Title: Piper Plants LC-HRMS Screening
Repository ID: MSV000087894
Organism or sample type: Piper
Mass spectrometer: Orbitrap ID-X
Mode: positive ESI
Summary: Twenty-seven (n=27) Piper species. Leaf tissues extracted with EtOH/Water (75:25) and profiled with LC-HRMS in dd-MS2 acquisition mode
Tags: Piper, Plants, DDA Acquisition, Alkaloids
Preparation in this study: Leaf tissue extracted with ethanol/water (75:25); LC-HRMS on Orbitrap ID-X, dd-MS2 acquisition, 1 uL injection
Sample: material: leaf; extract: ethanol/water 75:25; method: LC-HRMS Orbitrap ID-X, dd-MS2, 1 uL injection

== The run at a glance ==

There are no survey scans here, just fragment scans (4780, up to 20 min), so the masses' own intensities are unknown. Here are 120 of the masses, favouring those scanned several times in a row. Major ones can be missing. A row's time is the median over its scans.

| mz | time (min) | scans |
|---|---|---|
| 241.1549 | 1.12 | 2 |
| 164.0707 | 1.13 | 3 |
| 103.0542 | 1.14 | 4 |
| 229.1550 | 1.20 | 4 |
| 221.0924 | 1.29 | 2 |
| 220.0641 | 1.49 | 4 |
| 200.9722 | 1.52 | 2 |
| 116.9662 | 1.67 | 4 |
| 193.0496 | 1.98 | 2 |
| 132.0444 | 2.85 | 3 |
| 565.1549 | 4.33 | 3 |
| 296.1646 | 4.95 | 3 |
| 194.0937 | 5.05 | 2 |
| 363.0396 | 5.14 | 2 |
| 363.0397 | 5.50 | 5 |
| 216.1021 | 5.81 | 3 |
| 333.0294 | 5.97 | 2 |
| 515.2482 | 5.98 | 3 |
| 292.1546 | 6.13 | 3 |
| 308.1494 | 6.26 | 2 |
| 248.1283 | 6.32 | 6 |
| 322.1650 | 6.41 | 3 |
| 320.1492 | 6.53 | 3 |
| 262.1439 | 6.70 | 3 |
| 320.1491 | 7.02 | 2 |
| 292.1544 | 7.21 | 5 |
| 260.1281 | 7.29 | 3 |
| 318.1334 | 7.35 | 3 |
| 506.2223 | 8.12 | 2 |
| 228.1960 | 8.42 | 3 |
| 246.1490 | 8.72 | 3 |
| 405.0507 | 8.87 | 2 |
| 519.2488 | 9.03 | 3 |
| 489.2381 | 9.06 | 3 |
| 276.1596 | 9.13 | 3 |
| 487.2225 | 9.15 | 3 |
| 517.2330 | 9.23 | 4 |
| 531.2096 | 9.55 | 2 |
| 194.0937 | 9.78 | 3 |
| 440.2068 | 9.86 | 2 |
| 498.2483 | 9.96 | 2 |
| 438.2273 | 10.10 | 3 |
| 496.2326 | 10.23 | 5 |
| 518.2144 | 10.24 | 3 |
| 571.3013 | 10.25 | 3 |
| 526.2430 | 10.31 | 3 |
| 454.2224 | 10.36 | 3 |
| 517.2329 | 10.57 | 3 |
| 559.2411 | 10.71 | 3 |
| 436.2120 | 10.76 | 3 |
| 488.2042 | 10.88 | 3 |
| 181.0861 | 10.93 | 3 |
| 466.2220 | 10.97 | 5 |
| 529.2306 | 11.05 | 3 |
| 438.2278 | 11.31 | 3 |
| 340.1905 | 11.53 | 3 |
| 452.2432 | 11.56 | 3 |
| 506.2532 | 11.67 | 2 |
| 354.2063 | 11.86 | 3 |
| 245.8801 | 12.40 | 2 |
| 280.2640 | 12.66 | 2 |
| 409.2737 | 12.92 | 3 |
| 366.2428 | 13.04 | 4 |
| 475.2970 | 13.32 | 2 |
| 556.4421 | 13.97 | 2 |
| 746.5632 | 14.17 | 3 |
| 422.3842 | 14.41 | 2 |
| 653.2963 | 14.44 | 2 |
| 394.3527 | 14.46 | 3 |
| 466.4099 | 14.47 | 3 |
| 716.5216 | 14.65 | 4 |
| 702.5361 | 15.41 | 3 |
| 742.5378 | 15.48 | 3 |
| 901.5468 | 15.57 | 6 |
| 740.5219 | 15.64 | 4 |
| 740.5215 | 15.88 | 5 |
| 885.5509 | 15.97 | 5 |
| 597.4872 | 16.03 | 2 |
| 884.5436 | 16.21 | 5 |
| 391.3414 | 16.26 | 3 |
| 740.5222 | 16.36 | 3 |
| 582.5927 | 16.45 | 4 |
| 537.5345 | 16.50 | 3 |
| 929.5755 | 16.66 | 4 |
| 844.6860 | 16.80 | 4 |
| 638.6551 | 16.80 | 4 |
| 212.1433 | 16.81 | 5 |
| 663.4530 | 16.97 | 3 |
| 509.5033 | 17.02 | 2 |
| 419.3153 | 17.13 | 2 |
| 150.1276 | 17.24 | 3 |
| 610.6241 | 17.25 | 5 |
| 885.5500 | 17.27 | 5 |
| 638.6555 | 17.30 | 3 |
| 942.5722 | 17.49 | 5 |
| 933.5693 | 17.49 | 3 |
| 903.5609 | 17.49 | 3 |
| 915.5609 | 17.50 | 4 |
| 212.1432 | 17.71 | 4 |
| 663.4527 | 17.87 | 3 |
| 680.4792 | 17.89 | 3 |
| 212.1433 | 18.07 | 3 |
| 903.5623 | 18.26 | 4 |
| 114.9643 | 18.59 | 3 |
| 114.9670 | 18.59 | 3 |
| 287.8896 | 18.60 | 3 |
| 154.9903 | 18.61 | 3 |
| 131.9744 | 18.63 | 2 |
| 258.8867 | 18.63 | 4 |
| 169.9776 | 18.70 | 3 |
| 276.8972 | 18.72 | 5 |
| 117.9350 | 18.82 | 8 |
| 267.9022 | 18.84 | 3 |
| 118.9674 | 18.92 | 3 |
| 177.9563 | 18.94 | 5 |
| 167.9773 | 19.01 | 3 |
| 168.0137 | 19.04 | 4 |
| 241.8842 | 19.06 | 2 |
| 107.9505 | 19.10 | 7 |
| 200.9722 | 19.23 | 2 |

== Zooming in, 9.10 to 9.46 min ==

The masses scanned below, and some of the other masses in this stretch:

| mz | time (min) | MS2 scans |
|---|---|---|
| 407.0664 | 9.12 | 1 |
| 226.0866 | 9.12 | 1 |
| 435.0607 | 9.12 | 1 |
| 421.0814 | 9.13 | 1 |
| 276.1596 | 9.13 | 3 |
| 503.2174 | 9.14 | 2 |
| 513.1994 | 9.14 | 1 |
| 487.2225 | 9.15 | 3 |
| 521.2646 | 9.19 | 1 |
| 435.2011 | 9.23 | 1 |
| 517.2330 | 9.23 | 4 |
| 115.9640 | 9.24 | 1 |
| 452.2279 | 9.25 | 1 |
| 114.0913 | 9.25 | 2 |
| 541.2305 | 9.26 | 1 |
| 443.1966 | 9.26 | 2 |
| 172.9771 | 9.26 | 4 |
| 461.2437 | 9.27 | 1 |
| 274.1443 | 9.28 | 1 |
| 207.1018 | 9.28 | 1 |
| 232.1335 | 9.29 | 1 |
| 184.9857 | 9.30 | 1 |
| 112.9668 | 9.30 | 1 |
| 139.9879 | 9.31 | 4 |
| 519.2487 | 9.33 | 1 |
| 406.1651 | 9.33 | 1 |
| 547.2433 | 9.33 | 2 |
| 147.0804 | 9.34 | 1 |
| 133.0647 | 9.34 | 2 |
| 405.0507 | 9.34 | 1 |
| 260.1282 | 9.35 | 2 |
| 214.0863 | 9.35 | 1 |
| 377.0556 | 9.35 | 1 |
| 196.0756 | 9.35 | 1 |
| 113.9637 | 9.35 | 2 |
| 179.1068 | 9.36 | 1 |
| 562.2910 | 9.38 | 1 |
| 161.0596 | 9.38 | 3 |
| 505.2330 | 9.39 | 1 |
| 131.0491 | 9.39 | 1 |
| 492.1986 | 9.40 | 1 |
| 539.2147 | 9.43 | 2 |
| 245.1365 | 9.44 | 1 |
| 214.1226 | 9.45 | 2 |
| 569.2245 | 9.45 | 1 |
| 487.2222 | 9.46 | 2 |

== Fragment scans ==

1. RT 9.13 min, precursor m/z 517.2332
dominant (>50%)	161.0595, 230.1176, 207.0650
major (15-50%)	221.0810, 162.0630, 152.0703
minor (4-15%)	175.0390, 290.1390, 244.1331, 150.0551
Tentative composition C30H33N2O6+. A better scan would help confirm this.
Assigned peaks: 150.0551 C8H8NO2+; 152.0703 C8H10NO2+; 161.0595 C10H9O2+; 175.0390 C10H7O3+; 207.0650 C11H11O4+; 221.0810 C12H13O4+; 230.1176 C14H16NO2+; 244.1331 C15H18NO2+; 290.1390 C16H20NO4+

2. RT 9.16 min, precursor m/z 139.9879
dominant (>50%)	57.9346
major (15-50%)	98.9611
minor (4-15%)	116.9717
Likely inorganic or metal-containing ion.

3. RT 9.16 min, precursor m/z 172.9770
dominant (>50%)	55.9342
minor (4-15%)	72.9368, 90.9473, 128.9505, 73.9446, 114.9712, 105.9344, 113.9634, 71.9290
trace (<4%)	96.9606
Likely inorganic or metal-containing ion.

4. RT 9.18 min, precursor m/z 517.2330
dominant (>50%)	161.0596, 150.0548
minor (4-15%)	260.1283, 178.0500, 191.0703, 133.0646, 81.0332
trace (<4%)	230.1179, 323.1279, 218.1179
Tentative composition C30H33N2O6+.
Assigned peaks: 81.0332 C5H5O+; 133.0646 C9H9O+; 150.0548 C8H8NO2+; 161.0596 C10H9O2+; 178.0500 C9H8NO3+; 191.0703 C11H11O3+; 260.1283 C15H18NO3+

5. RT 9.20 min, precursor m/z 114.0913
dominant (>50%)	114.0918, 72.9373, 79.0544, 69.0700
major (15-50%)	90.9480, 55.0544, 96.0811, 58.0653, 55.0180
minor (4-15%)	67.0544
C6H12NO+; most likely C6H11NO as [M+H]+. No structure assigned.
Ranked candidates: Caprolactam, OC1=NCCCCC1 as [M+H]+ (0.12); Aminocaproic acid, NCCCCCC(=O)O as [M+H-H2O]+ (0.04); Leucine, CC(C)CC(N)C(=O)O as [M+H-H2O]+ (0.04); 3-iminohexan-2-one, CCCC(=N)C(C)=O as [M+H]+ (0.03); something else (0.77)
Assigned peaks: 55.0180 C3H3O+ (C3H9N lost); 55.0544 C4H7+ (C2H5NO lost); 58.0653 C3H8N+ (C3H4O lost); 67.0544 C5H7+ (CH5NO lost); 69.0700 C5H9+ (CH3NO lost); 79.0544 C6H7+ (H2O + NH3 lost); 96.0811 C6H10N+ (H2O lost); 114.0918 precursor

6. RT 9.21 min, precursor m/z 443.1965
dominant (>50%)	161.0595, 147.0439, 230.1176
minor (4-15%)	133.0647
Formula candidates: C27H27N2O4+ 0.79. The first would be C27H26N2O4 as [M+H]+. If C27H27N2O4+: fragment formulas: 230.1176 C14H16NO2+, 161.0595 C10H9O2+, 147.0439 C9H7O2+, 133.0647 C9H9O+. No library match.

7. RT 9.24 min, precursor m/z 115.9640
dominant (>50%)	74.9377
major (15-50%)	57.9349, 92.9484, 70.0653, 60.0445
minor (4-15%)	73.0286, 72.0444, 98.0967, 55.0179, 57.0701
Likely nickel adduct ion: NiC2H4NO+.

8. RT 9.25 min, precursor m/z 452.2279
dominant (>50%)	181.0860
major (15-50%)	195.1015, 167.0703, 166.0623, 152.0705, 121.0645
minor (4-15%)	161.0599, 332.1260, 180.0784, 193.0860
C23H34NO8+; most likely C23H30O8 as [M+NH4]+. No structure assigned.
Assigned peaks: 121.0645 C8H9O+; 152.0705 C8H10NO2+; 161.0599 C10H9O2+; 166.0623 C9H10O3+•; 167.0703 C9H11O3+; 180.0784 C10H12O3+•; 181.0860 C10H13O3+; 193.0860 C11H13O3+; 195.1015 C11H15O3+; 332.1260 C18H20O6+•

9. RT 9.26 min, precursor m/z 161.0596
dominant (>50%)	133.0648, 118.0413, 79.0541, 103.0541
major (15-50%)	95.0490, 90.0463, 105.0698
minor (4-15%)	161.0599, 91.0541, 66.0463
Composition C10H9O2+; not identified further. May be an in-source fragment.
Assigned peaks: 79.0541 C6H7+ (C4H2O2 lost); 90.0463 C7H6+•; 91.0541 C7H7+ (C3H2O2 lost); 95.0490 C6H7O+ (C4H2O lost); 103.0541 C8H7+ (C2H2O2 lost); 105.0698 C8H9+ (C2O2 lost); 118.0413 C8H6O+•; 133.0648 C9H9O+ (CO lost); 161.0599 precursor

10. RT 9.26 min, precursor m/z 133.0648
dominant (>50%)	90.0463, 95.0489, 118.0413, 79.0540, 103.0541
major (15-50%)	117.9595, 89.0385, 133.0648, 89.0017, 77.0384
Composition C9H9O+; not identified further. May be an in-source fragment.
Assigned peaks: 77.0384 C6H5+ (C3H4O lost); 79.0540 C6H7+ (C3H2O lost); 89.0385 C7H5+ (C2H4O lost); 90.0463 C7H6+•; 95.0489 C6H7O+ (C3H2 lost); 103.0541 C8H7+ (CH2O lost); 118.0413 C8H6O+•; 133.0648 precursor

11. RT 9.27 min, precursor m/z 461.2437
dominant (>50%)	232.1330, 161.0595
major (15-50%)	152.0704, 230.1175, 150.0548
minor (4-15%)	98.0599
Tentative composition C28H33N2O4+.
Assigned peaks: 98.0599 C5H8NO+; 150.0548 C8H8NO2+; 152.0704 C8H10NO2+; 161.0595 C10H9O2+; 230.1175 C14H16NO2+; 232.1330 C14H18NO2+

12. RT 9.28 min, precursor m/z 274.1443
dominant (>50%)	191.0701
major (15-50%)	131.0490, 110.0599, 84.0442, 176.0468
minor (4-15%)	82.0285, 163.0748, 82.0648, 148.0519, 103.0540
C16H20NO3+; most likely C16H19NO3 as [M+H]+. No structure assigned.
Assigned peaks: 82.0285 C4H4NO+; 82.0648 C5H8N+; 84.0442 C4H6NO+; 103.0540 C8H7+; 110.0599 C6H8NO+; 131.0490 C9H7O+; 163.0748 C10H11O2+; 176.0468 C10H8O3+•; 191.0701 C11H11O3+ (C5H9N lost)

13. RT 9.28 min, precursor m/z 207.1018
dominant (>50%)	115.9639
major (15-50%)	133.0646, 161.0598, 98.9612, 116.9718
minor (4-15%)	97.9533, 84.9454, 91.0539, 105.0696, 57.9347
Tentative composition C12H15O3+. This ion alone may not settle the call. Some main peaks are unassigned, so the spectrum may be mixed.

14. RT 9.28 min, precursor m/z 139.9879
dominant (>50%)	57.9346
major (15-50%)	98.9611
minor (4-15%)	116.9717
Likely inorganic or metal-containing ion.

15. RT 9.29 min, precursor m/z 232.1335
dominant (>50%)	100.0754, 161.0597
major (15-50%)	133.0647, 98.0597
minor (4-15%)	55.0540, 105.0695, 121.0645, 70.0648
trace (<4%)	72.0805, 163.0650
Composition C14H18NO2+; not identified further.
Assigned peaks: 55.0540 C4H7+; 70.0648 C4H8N+; 98.0597 C5H8NO+; 100.0754 C5H10NO+; 105.0695 C8H9+; 121.0645 C8H9O+; 133.0647 C9H9O+ (C5H9NO lost); 161.0597 C10H9O2+ (C4H9N lost)

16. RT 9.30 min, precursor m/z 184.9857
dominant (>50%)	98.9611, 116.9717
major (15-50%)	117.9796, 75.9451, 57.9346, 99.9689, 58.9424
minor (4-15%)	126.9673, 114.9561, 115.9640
Likely inorganic or metal-containing ion.

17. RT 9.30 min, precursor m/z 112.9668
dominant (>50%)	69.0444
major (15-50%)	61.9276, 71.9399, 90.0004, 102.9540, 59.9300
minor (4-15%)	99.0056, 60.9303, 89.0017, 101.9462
Likely inorganic or metal-containing ion.

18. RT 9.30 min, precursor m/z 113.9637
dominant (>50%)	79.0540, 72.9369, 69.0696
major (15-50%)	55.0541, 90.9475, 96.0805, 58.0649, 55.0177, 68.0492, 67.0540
No confident formula. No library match.

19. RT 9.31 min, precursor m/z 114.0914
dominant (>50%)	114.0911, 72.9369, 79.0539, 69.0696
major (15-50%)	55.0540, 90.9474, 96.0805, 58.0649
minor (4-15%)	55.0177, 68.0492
C6H12NO+; most likely C6H11NO as [M+H]+. No structure assigned.
Ranked candidates: Caprolactam, OC1=NCCCCC1 as [M+H]+ (0.12); Aminocaproic acid, NCCCCCC(=O)O as [M+H-H2O]+ (0.04); Leucine, CC(C)CC(N)C(=O)O as [M+H-H2O]+ (0.04); 3-iminohexan-2-one, CCCC(=N)C(C)=O as [M+H]+ (0.03); something else (0.77)
Assigned peaks: 55.0177 C3H3O+ (C3H9N lost); 55.0540 C4H7+ (C2H5NO lost); 58.0649 C3H8N+ (C3H4O lost); 68.0492 C4H6N+ (C2H6O lost); 69.0696 C5H9+ (CH3NO lost); 79.0539 C6H7+ (H2O + NH3 lost); 96.0805 C6H10N+ (H2O lost); 114.0911 precursor

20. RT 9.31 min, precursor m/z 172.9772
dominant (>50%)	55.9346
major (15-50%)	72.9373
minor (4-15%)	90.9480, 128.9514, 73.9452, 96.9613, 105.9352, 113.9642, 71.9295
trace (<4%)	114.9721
Likely inorganic or metal-containing ion.

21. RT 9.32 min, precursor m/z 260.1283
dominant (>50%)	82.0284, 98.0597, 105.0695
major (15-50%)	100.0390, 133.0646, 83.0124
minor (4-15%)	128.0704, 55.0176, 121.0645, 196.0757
Composition C15H18NO3+; not identified further.
Assigned peaks: 55.0176 C3H3O+; 82.0284 C4H4NO+; 83.0124 C4H3O2+; 98.0597 C5H8NO+; 100.0390 C4H6NO2+; 105.0695 C8H9+; 121.0645 C8H9O+; 128.0704 C6H10NO2+; 133.0646 C9H9O+; 196.0757 C13H10NO+

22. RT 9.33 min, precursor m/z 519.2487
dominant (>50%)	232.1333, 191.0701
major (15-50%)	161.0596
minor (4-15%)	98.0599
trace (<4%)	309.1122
Formula candidates: C30H35N2O6+ 0.66. If C30H35N2O6+: peaks explained: 232.1333 C14H18NO2+, 191.0701 C11H11O3+, 161.0596 C10H9O2+, 98.0599 C5H8NO+. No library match.

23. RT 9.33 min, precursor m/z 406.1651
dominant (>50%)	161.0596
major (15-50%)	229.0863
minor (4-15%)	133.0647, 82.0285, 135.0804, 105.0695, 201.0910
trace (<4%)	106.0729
Tentative composition C24H24NO5+.
Assigned peaks: 82.0285 C4H4NO+; 105.0695 C8H9+; 133.0647 C9H9O+; 135.0804 C9H11O+; 161.0596 C10H9O2+; 201.0910 C13H13O2+; 229.0863 C14H13O3+

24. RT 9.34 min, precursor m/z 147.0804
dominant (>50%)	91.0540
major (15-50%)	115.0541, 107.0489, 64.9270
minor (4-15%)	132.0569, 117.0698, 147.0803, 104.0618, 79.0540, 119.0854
Composition C10H11O+; not identified further.
Assigned peaks: 79.0540 C6H7+ (C4H4O lost); 91.0540 C7H7+ (C3H4O lost); 107.0489 C7H7O+ (C3H4 lost); 115.0541 C9H7+ (CH4O lost); 117.0698 C9H9+ (CH2O lost); 119.0854 C9H11+ (CO lost); 132.0569 C9H8O+•; 147.0803 precursor

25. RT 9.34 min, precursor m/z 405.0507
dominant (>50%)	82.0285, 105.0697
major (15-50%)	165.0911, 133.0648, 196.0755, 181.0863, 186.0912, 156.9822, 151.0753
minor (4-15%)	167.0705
By mass alone: 167.0705 C9H11O3+, 165.0911 C10H13O2+, 151.0753 C9H11O2+, 105.0697 C8H9+, 82.0285 C4H4NO+. No confident formula. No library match.

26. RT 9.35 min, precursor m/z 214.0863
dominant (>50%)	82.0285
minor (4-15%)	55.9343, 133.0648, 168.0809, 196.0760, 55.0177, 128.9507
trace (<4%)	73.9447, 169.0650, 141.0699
Tentative composition C13H12NO2+.
Assigned peaks: 55.0177 C3H3O+; 82.0285 C4H4NO+; 133.0648 C9H9O+ (C4H3NO lost); 168.0809 C12H10N+ (CH2O2 lost); 196.0760 C13H10NO+ (H2O lost)

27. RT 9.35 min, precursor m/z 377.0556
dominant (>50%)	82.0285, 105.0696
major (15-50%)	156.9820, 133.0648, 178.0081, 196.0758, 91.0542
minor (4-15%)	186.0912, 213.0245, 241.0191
By mass alone: 105.0696 C8H9+, 91.0542 C7H7+, 82.0285 C4H4NO+. Possible markers: 91.0542 (benzyl or tropylium). Formula candidates: C15H13N4O6S+ 0.21. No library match.

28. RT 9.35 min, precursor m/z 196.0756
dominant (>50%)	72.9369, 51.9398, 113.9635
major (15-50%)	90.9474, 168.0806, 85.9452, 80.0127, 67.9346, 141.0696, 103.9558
Tentative composition C13H10NO+. Some main peaks are unassigned, so the spectrum may be mixed.

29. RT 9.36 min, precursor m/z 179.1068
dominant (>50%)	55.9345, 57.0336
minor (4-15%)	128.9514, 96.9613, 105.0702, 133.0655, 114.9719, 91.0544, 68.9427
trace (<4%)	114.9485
C11H15O2+; most likely C11H14O2 as [M+H]+. No structure assigned. Some main peaks are unassigned, so the spectrum may be mixed.

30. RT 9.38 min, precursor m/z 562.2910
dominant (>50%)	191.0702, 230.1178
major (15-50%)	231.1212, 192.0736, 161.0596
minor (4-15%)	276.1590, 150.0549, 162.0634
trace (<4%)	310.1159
Tentative composition C32H40N3O6+. This ion alone may not settle the call.
Assigned peaks: 150.0549 C8H8NO2+; 161.0596 C10H9O2+; 191.0702 C11H11O3+; 230.1178 C14H16NO2+; 276.1590 C16H22NO3+

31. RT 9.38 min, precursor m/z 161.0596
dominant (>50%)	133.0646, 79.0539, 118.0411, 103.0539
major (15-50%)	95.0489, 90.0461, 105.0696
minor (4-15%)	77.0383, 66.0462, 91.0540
Composition C10H9O2+; not identified further. May be an in-source fragment.
Assigned peaks: 77.0383 C6H5+ (C4H4O2 lost); 79.0539 C6H7+ (C4H2O2 lost); 90.0461 C7H6+•; 91.0540 C7H7+ (C3H2O2 lost); 95.0489 C6H7O+ (C4H2O lost); 103.0539 C8H7+ (C2H2O2 lost); 105.0696 C8H9+ (C2O2 lost); 118.0411 C8H6O+•; 133.0646 C9H9O+ (CO lost)

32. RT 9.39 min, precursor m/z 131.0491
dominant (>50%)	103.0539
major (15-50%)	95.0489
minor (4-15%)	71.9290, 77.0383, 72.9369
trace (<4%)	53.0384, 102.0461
Composition C9H7O+; not identified further.
Assigned peaks: 77.0383 C6H5+ (C3H2O lost); 103.0539 C8H7+ (CO lost)

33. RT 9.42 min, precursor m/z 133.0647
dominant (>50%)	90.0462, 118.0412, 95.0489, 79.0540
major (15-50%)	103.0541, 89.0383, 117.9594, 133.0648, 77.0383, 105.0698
Composition C9H9O+; not identified further. May be an in-source fragment.
Assigned peaks: 77.0383 C6H5+ (C3H4O lost); 79.0540 C6H7+ (C3H2O lost); 89.0383 C7H5+ (C2H4O lost); 90.0462 C7H6+•; 95.0489 C6H7O+ (C3H2 lost); 103.0541 C8H7+ (CH2O lost); 105.0698 C8H9+ (CO lost); 118.0412 C8H6O+•; 133.0648 precursor

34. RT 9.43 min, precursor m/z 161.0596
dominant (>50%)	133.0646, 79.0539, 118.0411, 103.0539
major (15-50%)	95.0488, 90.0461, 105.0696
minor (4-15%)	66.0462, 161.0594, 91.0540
Composition C10H9O2+; not identified further. May be an in-source fragment.
Assigned peaks: 79.0539 C6H7+ (C4H2O2 lost); 90.0461 C7H6+•; 91.0540 C7H7+ (C3H2O2 lost); 95.0488 C6H7O+ (C4H2O lost); 103.0539 C8H7+ (C2H2O2 lost); 105.0696 C8H9+ (C2O2 lost); 118.0411 C8H6O+•; 133.0646 C9H9O+ (CO lost); 161.0594 precursor

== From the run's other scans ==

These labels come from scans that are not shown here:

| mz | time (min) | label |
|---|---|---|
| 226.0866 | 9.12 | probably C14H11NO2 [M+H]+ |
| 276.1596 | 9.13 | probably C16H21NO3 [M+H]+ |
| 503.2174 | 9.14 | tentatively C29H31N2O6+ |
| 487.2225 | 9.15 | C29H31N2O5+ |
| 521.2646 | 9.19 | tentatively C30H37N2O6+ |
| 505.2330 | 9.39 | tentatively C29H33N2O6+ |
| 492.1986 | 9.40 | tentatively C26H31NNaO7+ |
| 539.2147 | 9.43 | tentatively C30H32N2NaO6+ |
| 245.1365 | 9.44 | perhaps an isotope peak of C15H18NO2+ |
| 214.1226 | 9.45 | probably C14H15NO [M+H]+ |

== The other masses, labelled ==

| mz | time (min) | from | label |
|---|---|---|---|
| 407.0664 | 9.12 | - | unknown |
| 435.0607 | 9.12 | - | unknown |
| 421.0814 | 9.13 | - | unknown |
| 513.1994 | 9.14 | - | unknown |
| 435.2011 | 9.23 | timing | probably [M+H]+ of the molecule that gives 452.2279 (C23H30O8) |
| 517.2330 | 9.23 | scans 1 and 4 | tentatively C30H33N2O6+ |
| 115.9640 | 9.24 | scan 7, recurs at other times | probably a nickel adduct ion (perhaps background, or a peak's tail) |
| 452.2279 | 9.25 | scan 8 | probably C23H30O8 [M+NH4]+ |
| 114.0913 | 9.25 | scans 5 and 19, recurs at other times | probably C6H11NO [M+H]+ (perhaps background, or a peak's tail) |
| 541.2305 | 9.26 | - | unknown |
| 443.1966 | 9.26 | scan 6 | unknown |
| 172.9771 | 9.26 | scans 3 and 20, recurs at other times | probably an inorganic or metal-containing ion (perhaps background, or a peak's tail) |
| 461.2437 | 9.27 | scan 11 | tentatively C28H33N2O4+ |
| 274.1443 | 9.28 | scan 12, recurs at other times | probably C16H19NO3 [M+H]+ (perhaps background, or a peak's tail) |
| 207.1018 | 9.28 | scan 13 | tentatively C12H15O3+ (the spectrum may be mixed) |
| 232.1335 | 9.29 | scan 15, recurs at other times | C14H18NO2+ (perhaps background, or a peak's tail) |
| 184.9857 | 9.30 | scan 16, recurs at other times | probably an inorganic or metal-containing ion (perhaps background, or a peak's tail) |
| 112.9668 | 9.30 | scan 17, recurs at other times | probably an inorganic or metal-containing ion (perhaps background, or a peak's tail) |
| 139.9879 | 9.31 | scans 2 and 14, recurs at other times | probably an inorganic or metal-containing ion (perhaps background, or a peak's tail) |
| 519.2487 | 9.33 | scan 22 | unknown |
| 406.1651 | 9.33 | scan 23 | tentatively C24H24NO5+ |
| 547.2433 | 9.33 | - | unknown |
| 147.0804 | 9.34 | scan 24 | C10H11O+ |
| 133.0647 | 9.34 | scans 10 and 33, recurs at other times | C9H9O+ (perhaps background, or a peak's tail) |
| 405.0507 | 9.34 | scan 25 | unknown |
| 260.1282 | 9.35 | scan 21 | C15H18NO3+ |
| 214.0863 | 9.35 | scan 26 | tentatively C13H12NO2+ |
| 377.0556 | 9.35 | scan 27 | unknown |
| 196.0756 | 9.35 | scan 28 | tentatively C13H10NO+ (the spectrum may be mixed) |
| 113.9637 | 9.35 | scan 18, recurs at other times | unknown (perhaps background, or a peak's tail) |
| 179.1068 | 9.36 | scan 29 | probably C11H14O2 [M+H]+ (the spectrum may be mixed) |
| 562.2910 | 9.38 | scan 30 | tentatively C32H40N3O6+ |
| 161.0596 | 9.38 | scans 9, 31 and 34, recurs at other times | C10H9O2+ (perhaps background, or a peak's tail) |
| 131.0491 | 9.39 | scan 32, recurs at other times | C9H7O+ (perhaps background, or a peak's tail) |
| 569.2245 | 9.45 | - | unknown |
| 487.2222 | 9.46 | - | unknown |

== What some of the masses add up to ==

- At 9.25 min, 2 masses probably come from one molecule, C23H30O8: 452.2279 [M+NH4]+ and 435.2011 [M+H]+.